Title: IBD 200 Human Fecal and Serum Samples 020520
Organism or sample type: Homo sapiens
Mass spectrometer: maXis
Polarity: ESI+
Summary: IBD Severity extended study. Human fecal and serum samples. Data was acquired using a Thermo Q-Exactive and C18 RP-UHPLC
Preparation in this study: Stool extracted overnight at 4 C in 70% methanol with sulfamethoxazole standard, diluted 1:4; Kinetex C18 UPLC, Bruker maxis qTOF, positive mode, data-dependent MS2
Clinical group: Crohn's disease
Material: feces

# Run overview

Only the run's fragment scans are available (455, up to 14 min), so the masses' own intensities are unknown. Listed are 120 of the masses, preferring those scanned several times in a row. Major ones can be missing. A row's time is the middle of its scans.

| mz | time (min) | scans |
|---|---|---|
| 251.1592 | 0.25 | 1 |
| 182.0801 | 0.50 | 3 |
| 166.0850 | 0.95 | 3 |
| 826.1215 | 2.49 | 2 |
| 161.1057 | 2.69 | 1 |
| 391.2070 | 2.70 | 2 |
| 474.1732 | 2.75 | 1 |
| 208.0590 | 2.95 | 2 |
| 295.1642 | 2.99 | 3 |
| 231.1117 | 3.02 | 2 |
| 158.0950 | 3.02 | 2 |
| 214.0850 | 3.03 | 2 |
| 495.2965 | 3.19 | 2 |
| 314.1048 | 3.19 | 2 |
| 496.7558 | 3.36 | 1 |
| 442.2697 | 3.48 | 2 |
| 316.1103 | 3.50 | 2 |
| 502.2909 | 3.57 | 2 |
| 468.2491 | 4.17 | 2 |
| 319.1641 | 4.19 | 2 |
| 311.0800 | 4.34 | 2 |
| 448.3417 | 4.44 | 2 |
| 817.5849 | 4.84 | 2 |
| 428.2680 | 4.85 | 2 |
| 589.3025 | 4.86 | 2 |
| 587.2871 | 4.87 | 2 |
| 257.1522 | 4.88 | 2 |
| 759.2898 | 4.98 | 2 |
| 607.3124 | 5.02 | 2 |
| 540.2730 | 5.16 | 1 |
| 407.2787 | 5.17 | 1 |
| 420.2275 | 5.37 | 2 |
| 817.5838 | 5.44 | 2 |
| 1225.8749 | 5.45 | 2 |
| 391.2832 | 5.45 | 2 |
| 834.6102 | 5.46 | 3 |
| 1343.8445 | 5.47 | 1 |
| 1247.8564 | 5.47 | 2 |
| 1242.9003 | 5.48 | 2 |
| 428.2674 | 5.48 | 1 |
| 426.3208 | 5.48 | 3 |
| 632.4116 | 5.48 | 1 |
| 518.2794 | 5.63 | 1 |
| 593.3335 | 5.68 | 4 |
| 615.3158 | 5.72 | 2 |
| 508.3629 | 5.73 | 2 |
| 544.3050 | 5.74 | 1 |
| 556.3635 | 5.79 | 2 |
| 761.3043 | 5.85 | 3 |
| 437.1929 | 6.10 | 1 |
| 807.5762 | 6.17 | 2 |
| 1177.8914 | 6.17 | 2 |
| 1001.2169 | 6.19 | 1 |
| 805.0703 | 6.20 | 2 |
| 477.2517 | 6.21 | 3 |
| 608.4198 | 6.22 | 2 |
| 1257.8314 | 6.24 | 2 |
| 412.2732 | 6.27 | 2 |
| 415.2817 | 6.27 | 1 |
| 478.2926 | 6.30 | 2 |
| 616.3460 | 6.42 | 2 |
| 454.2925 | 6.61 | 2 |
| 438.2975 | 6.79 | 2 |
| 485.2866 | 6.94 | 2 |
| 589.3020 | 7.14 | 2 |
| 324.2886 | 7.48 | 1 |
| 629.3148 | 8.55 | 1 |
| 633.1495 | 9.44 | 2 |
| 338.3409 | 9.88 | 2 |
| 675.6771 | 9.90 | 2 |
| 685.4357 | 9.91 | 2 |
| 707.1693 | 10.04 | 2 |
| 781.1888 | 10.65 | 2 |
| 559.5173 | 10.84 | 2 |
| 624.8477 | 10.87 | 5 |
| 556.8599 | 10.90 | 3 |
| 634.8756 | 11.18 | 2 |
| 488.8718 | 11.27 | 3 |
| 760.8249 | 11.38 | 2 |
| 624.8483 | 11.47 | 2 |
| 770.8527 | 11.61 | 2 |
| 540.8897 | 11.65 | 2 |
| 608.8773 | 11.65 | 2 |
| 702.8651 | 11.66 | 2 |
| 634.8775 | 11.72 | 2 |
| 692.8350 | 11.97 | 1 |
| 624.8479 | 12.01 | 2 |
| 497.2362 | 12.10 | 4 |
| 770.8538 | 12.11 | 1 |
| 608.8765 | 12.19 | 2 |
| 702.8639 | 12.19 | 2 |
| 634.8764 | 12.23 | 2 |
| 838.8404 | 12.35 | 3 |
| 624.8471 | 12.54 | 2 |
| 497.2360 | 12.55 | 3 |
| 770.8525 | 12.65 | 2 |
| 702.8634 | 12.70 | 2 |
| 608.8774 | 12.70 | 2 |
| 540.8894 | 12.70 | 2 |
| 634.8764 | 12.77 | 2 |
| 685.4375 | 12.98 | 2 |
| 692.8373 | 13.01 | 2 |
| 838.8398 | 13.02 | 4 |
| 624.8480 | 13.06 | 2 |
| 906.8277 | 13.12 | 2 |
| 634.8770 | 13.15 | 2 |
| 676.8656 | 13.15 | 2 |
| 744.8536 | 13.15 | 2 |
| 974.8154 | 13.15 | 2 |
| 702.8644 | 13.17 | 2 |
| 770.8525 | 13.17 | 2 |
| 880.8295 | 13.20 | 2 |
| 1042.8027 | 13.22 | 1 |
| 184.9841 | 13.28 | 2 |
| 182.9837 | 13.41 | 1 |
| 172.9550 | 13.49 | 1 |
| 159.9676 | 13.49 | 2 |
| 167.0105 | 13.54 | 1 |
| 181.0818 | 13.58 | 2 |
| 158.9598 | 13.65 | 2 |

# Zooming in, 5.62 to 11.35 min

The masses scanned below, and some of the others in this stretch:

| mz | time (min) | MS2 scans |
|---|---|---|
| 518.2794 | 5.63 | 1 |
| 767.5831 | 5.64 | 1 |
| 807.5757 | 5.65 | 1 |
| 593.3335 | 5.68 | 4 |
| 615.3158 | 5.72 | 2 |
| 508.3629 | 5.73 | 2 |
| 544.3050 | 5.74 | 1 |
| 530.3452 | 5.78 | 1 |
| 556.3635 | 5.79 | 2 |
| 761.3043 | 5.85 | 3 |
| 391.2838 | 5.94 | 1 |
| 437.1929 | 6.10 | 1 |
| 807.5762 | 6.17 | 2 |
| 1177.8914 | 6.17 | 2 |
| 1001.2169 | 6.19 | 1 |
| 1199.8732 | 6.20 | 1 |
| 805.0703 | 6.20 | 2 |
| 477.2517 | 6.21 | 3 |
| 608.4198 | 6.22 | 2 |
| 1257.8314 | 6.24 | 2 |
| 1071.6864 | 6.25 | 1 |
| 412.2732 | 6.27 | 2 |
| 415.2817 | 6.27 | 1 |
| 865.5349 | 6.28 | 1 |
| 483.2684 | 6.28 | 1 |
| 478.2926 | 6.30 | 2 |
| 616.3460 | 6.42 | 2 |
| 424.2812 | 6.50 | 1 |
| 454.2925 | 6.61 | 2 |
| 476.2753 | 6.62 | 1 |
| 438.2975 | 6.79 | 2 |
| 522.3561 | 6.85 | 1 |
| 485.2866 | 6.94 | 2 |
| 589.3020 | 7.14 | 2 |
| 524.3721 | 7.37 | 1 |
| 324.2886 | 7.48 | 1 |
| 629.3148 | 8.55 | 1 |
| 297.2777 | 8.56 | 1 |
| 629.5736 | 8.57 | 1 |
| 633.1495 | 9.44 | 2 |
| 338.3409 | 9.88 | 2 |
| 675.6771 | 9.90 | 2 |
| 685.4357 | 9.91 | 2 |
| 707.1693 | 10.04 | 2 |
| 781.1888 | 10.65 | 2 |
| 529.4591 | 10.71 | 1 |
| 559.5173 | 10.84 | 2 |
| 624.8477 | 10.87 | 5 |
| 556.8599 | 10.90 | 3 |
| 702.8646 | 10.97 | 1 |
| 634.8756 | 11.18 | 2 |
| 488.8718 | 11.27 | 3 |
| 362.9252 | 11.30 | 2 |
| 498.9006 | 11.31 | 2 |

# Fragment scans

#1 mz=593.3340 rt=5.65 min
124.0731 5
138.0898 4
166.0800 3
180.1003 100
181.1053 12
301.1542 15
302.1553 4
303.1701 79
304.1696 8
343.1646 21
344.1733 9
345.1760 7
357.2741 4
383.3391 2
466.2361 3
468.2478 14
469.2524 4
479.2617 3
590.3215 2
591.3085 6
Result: Likely formula C33H44N4O6 ([M+H]+, ion C33H45N4O6+).
Structure candidates for C33H44N4O6 [M+H]+, most likely first:
Urobilinogen, CCC1=C(C)C(Cc2[nH]c(Cc3[nH]c(CC4NC(=O)C(C)=C4CC)c(C)c3CCC(=O)O)c(CCC(=O)O)c2C)NC1=O (0.47)
CCC1=C(C)C(Cc2[nH]c(Cc3[nH]c(CC4NC(=O)C(CC)=C4C)c(C)c3CCC(=O)O)c(CCC(=O)O)c2C)NC1=O (0.14)
none of these (0.39)
Fragment ions:
344.1733 = C22H22N3O+
180.1003 = C10H14NO2+
138.0898 = C8H12NO+

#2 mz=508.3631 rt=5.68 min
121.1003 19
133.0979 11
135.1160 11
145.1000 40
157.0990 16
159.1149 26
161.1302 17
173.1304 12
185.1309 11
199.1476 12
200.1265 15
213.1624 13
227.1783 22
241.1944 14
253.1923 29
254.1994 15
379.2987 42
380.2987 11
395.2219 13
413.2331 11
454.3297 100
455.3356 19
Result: Likely formula C29H49NO6 ([M+H]+, ion C29H50NO6+).
Structure candidates for C29H49NO6 [M+H]+, most likely first:
CC(CCCC(C)C1CCC2C3C(O)CC4CC(O)CCC4(C)C3CC(O)C12C)C(=O)NCC(=O)O (in silico) (0.16)
none of these (0.84)
Fragment ions:
454.3297 = C29H44NO3+ (loss of 3 H2O)
380.2987 = C19H42NO6+ (loss of C10H8)
253.1923 = C19H25+
241.1944 = C18H25+
227.1783 = C17H23+
213.1624 = C16H21+
200.1265 = C10H18NO3+
199.1476 = C15H19+
185.1309 = C14H17+
173.1304 = C13H17+
161.1302 = C12H17+
159.1149 = C12H15+
157.0990 = C12H13+
145.1000 = C11H13+
135.1160 = C10H15+
133.0979 = C10H13+
121.1003 = C9H13+

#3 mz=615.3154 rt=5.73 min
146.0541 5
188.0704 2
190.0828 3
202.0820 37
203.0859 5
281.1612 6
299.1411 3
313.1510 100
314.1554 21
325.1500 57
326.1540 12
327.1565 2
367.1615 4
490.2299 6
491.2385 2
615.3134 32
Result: Elutes with scan 1, and together they fit one molecule, C33H44N4O6, as [M+H]+ there and [M+Na]+ here. Likely Urobilinogen, CCC1=C(C)C(Cc2[nH]c(Cc3[nH]c(CC4NC(=O)C(C)=C4CC)c(C)c3CCC(=O)O)c(CCC(=O)O)c2C)NC1=O (C33H44N4O6, [M+Na]+). Class: Tetrapyrroles and derivatives.
Structure candidates for C33H44N4O6 [M+Na]+, most likely first:
Urobilinogen, CCC1=C(C)C(Cc2[nH]c(Cc3[nH]c(CC4NC(=O)C(C)=C4CC)c(C)c3CCC(=O)O)c(CCC(=O)O)c2C)NC1=O (0.72)
CCC1=C(C)C(Cc2[nH]c(Cc3[nH]c(CC4NC(=O)C(CC)=C4C)c(C)c3CCC(=O)O)c(CCC(=O)O)c2C)NC1=O (0.08)
none of these (0.20)
Fragment ions:
615.3134 = precursor
146.0541 = C4H8N3O3+

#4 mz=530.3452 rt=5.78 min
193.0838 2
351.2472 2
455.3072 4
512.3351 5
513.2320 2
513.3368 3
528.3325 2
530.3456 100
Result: Elutes with scan 2, and together they fit one molecule, C29H49NO6, as [M+H]+ there and [M+Na]+ here. The ion is then C29H49NNaO6+.
Fragment ions:
530.3456 = precursor
512.3351 = C29H47NNaO5+ (loss of H2O)
455.3072 = C27H44NaO4+ (loss of C2H5NO2)
193.0838 = C11H13O3+

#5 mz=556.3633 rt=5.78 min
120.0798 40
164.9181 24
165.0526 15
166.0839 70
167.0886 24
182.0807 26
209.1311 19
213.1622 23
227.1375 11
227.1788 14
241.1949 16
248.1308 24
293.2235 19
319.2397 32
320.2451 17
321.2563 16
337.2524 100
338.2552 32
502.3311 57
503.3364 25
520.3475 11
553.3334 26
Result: Level 3: C33H49NO6 | [M+H]+ | Phe-CA or isomer | CC(CCC(=O)NC(Cc1ccccc1)C(=O)O)C1CCC2C3C(O)CC4CC(O)CCC4(C)C3CC(O)C12C.
Fragment ions:
502.3311 = C33H44NO3+ (loss of 3 H2O)
319.2397 = C24H31+
293.2235 = C22H29+
241.1949 = C18H25+
227.1788 = C17H23+
213.1622 = C16H21+
209.1311 = C16H17+
166.0839 = C9H12NO2+
120.0798 = C8H10N+

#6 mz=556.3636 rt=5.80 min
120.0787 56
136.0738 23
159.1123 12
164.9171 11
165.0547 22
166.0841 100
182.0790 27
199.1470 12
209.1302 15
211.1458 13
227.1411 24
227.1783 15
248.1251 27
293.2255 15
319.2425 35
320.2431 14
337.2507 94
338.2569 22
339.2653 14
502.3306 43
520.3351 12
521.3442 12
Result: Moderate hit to Phe-CA, CC(CCC(=O)NC(Cc1ccccc1)C(=O)O)C1CCC2C3C(O)CC4CC(O)CCC4(C)C3CC(O)C12C; C33H49NO6 as [M+H]+. The formula is firmer than the structure.
Fragment ions:
502.3306 = C33H44NO3+ (loss of 3 H2O)
337.2507 = C24H33O+
319.2425 = C17H35O5+
293.2255 = C22H29+
248.1251 = C14H18NO3+
227.1783 = C17H23+
227.1411 = C16H19O+
211.1458 = C16H19+
209.1302 = C16H17+
199.1470 = C15H19+
166.0841 = C9H12NO2+
120.0787 = C8H10N+

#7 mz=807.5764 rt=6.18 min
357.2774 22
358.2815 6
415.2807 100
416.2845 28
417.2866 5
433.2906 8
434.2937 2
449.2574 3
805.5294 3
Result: Ion formula C48H80NaO8+; adduct and structure open.
Fragment ions:
357.2774 = C24H37O2+

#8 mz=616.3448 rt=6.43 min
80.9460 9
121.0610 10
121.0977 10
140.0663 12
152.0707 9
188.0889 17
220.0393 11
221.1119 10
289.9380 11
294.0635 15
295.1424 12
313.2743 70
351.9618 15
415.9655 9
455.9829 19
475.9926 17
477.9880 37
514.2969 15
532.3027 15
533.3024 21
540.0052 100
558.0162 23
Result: Likely formula C27H54NO12P ([M+H]+, ion C27H55NO12P+). Much of the strong signal is not assigned to this ion.

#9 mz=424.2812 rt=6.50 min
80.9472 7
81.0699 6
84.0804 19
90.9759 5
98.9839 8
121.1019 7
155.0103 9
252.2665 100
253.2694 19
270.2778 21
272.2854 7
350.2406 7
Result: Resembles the [M+H]+ spectrum of LPE O-16:1 (m/z 438.2979); the precursor differs by -CH2. So [M+H]+ of C20H42NO6P. Probably one CH2 fewer (demethylated form or lower homolog); the site is not known. The link is tentative.
Fragment ions:
350.2406 = C17H37NO4P+ (loss of C3H6O2)
270.2778 = C17H36NO+ (loss of C3H7O5P)
252.2665 = C17H34N+ (loss of C3H9O6P)
98.9839 = H4O4P+
84.0804 = C5H10N+
81.0699 = C6H9+

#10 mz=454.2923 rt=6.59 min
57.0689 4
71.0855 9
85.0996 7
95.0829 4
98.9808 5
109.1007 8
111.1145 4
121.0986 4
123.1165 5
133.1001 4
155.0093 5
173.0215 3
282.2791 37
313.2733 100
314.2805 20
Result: Fragments are those of a lysophosphatidylethanolamine. Mass fits LPE 16:0, C21H44NO7P, as [M+H]+.
Fragment ions:
313.2733 = C19H37O3+ (loss of C2H8NO4P)
282.2791 = C18H36NO+ (loss of C3H9O6P)
123.1165 = C9H15+
109.1007 = C8H13+
95.0829 = C7H11+
85.0996 = C6H13+
71.0855 = C5H11+

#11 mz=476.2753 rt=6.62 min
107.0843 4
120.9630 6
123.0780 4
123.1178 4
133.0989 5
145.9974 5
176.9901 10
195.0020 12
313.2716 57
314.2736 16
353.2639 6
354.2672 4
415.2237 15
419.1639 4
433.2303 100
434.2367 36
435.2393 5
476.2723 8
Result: Comes out with scan 10, and the two masses fit one molecule, C21H44NO7P, as [M+H]+ there and [M+Na]+ here. Tentative: LPE 16:0 (C21H44NO7P, [M+Na]+).
Fragment ions:
476.2723 = precursor
433.2303 = C19H39NaO7P+ (loss of C2H5N)
353.2639 = C19H38NaO4+ (loss of C2H6NO3P)
313.2716 = C19H37O3+ (loss of C2H7NNaO4P)
176.9901 = C3H7NaO5P+

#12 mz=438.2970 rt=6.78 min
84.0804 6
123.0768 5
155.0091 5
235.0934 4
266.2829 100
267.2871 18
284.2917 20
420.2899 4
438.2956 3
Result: Tentative: LPE O-16:1 (C21H44NO6P, [M+H]+).
Fragment ions:
438.2956 = precursor
284.2917 = C18H38NO+ (loss of C3H7O5P)
266.2829 = C18H36N+ (loss of C3H9O6P)
155.0091 = C3H8O5P+
84.0804 = C5H10N+

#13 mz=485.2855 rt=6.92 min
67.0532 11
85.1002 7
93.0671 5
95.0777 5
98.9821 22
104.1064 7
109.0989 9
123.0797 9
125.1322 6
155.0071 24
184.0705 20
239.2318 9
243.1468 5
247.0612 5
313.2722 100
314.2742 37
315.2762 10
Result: Probably LPG 16:0, C22H45O9P, as [M+H]+.
Fragment ions:
313.2722 = C19H37O3+ (loss of C3H9O6P)
239.2318 = C16H31O+
155.0071 = C3H8O5P+
125.1322 = C9H17+
123.0797 = C8H11O+
109.0989 = C8H13+
98.9821 = H4O4P+
93.0671 = C7H9+
85.1002 = C6H13+
67.0532 = C5H7+

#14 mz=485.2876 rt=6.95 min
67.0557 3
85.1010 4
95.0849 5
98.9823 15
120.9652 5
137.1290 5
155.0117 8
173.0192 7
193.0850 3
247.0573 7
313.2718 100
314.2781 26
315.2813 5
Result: Tentative: LPG 16:0 (C22H45O9P, [M+H]+).
Fragment ions:
313.2718 = C19H37O3+ (loss of C3H9O6P)
173.0192 = C3H10O6P+

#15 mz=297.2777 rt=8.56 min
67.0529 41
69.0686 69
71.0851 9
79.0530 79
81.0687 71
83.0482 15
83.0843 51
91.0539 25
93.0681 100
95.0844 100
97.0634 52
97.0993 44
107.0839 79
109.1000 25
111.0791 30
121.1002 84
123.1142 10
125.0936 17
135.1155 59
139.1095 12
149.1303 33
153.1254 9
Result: [M+H]+ of C19H36O2. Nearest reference: FA 18:1 methyl ester; the fit is partial. The isomer Lactobacillic acid fits about as well.
Fragment ions:
149.1303 = C11H17+
135.1155 = C10H15+
125.0936 = C8H13O+ (loss of C11H24O)
123.1142 = C9H15+ (loss of C10H22O2)
121.1002 = C9H13+
111.0791 = C7H11O+ (loss of C12H26O)
109.1000 = C8H13+ (loss of C11H24O2)
107.0839 = C8H11+
97.0993 = C7H13+
97.0634 = C6H9O+
95.0844 = C7H11+
93.0681 = C7H9+
91.0539 = C7H7+
83.0843 = C6H11+
81.0687 = C6H9+
79.0530 = C6H7+
71.0851 = C5H11+
69.0686 = C5H9+
67.0529 = C5H7+

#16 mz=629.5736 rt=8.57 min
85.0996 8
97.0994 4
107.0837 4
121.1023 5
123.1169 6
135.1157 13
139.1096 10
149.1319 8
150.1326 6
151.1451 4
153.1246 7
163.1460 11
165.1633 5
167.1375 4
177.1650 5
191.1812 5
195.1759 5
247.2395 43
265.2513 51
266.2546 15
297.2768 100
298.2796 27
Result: Ion formula C38H77O6+; adduct and structure open.
Fragment ions:
297.2768 = C19H37O2+
265.2513 = C18H33O+
247.2395 = C18H31+
165.1633 = C12H21+
163.1460 = C12H19+
153.1246 = C10H17O+
149.1319 = C11H17+
139.1096 = C9H15O+
135.1157 = C10H15+
123.1169 = C9H15+
97.0994 = C7H13+
85.0996 = C6H13+

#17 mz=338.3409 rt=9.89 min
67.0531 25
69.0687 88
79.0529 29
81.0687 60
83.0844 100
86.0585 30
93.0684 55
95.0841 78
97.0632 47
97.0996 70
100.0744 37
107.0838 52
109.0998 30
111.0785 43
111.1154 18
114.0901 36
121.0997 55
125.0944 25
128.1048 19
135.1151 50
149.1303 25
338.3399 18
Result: Ion formula C22H44NO+; adduct and structure open.
Fragment ions:
338.3399 = precursor
149.1303 = C11H17+
135.1151 = C10H15+
128.1048 = C7H14NO+
125.0944 = C8H13O+
121.0997 = C9H13+
114.0901 = C6H12NO+
111.1154 = C8H15+
111.0785 = C7H11O+
109.0998 = C8H13+
107.0838 = C8H11+
100.0744 = C5H10NO+
97.0996 = C7H13+
97.0632 = C6H9O+
95.0841 = C7H11+
93.0684 = C7H9+
86.0585 = C4H8NO+
83.0844 = C6H11+
81.0687 = C6H9+
79.0529 = C6H7+
69.0687 = C5H9+
67.0531 = C5H7+

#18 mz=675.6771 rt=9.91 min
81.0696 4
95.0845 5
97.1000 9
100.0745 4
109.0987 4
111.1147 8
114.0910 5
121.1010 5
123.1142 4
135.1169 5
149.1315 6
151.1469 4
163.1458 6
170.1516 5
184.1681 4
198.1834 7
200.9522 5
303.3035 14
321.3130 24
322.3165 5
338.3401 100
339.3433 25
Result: Ion formula C44H87N2O2+; adduct and structure open.
Fragment ions:
338.3401 = C22H44NO+
321.3130 = C22H41O+
303.3035 = C22H39+
198.1834 = C12H24NO+
184.1681 = C11H22NO+
170.1516 = C10H20NO+
163.1458 = C12H19+
149.1315 = C11H17+
135.1169 = C10H15+
121.1010 = C9H13+
114.0910 = C6H12NO+
111.1147 = C8H15+
97.1000 = C7H13+
95.0845 = C7H11+
81.0696 = C6H9+

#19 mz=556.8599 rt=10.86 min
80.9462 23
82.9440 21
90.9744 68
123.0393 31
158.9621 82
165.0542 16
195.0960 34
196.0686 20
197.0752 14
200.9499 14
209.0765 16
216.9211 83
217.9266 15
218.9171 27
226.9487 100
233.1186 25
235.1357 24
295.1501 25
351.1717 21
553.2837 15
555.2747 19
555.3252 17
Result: Reads as inorganic or metal-containing ion.

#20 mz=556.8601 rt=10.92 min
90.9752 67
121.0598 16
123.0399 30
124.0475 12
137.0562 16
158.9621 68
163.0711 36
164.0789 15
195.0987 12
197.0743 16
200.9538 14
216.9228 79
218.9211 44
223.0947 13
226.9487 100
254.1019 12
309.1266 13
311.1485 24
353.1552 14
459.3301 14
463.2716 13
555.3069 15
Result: Reads as inorganic or metal-containing ion.

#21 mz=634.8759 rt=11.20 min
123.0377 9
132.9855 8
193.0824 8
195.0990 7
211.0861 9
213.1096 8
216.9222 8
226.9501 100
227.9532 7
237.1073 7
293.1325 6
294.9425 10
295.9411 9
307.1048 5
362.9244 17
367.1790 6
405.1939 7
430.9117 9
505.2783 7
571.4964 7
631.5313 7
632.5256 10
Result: Reads as salt cluster ion. This scan alone may not settle the call.

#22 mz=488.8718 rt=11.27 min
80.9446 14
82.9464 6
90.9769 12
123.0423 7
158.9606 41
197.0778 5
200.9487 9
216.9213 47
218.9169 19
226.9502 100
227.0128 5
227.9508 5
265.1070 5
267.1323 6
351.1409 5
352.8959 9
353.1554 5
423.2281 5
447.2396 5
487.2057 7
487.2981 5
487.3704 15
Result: Reads as inorganic or metal-containing ion.

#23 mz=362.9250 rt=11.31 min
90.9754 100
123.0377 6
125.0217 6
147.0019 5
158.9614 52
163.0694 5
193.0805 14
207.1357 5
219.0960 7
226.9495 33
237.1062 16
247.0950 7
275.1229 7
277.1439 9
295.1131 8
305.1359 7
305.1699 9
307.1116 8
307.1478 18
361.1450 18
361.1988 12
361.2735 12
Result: Reads as salt cluster ion. This scan alone may not settle the call.

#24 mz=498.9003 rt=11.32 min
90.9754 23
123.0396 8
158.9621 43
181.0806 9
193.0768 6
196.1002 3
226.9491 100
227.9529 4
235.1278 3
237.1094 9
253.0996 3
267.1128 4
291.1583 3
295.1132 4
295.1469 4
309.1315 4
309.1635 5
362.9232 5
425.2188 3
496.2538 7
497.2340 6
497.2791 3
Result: Reads as salt cluster ion.

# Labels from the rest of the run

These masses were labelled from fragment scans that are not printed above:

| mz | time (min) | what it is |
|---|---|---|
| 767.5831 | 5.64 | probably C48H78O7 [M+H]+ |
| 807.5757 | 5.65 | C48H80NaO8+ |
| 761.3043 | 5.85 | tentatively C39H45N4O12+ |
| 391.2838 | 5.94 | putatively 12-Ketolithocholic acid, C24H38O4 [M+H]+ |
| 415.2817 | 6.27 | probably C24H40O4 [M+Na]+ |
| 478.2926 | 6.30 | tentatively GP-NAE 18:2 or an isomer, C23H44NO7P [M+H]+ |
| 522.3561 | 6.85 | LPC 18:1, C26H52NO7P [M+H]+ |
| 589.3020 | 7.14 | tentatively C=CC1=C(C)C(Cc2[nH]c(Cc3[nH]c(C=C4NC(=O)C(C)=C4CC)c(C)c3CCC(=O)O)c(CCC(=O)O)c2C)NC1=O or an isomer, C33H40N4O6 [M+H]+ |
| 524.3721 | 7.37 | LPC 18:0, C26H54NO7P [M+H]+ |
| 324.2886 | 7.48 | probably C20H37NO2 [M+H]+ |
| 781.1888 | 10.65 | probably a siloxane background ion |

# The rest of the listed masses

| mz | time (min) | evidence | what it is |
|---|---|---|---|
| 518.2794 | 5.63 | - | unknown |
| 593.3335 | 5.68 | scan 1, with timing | probably [M+H]+ of the molecule that gives 615.3158 (likely Urobilinogen) |
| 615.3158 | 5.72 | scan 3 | likely Urobilinogen, C33H44N4O6 [M+Na]+ |
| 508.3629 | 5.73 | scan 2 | probably C29H49NO6 [M+H]+ |
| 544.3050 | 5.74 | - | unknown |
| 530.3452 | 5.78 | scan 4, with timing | probably [M+Na]+ of the molecule that gives 508.3629 (C29H49NO6) |
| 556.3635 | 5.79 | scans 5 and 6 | tentatively Phe-CA or an isomer, C33H49NO6 [M+H]+ |
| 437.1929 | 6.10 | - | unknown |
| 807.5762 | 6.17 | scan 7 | C48H80NaO8+ |
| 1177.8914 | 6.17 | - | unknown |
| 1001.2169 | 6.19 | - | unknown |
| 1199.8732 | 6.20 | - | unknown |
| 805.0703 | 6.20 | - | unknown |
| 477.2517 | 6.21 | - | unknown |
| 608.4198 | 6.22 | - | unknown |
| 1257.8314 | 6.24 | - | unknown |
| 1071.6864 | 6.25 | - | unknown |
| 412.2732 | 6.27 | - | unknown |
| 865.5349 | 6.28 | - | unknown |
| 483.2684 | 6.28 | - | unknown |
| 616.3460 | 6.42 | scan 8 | probably C27H54NO12P [M+H]+ (the spectrum may be mixed) |
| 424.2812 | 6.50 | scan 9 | probably C20H42NO6P [M+H]+ |
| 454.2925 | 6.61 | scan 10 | LPE 16:0, C21H44NO7P [M+H]+ |
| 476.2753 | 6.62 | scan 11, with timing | probably [M+Na]+ of the molecule that gives 454.2925 (LPE 16:0) |
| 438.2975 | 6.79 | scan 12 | tentatively LPE O-16:1 or an isomer, C21H44NO6P [M+H]+ |
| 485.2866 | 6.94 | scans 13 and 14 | likely LPG 16:0, C22H45O9P [M+H]+ |
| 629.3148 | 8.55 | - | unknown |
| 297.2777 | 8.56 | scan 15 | tentatively FA 18:1 methyl ester or an isomer, C19H36O2 [M+H]+ |
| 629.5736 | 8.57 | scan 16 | C38H77O6+ |
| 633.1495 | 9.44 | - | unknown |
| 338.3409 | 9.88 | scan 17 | C22H44NO+ |
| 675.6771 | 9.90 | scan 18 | C44H87N2O2+ |
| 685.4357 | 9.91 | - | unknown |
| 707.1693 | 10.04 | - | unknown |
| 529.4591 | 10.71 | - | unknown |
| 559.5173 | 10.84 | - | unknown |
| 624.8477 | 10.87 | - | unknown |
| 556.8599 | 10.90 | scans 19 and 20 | probably an inorganic or metal-containing ion |
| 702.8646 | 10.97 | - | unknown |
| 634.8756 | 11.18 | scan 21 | probably a salt cluster ion |
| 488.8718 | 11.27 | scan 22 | probably an inorganic or metal-containing ion |
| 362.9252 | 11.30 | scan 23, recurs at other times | probably a salt cluster ion (perhaps background, or a peak's tail) |
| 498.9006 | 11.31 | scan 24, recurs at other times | probably a salt cluster ion (perhaps background, or a peak's tail) |

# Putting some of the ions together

- At 5.72 min, 2 masses probably come from one molecule, likely Urobilinogen (C33H44N4O6): 615.3158 [M+Na]+ and 593.3335 [M+H]+.
- At 5.73 min, 2 masses probably come from one molecule, C29H49NO6: 508.3629 [M+H]+ and 530.3452 [M+Na]+.
- At 6.61 min, 2 masses probably come from one molecule, LPE 16:0 (C21H44NO7P): 454.2925 [M+H]+ and 476.2753 [M+Na]+.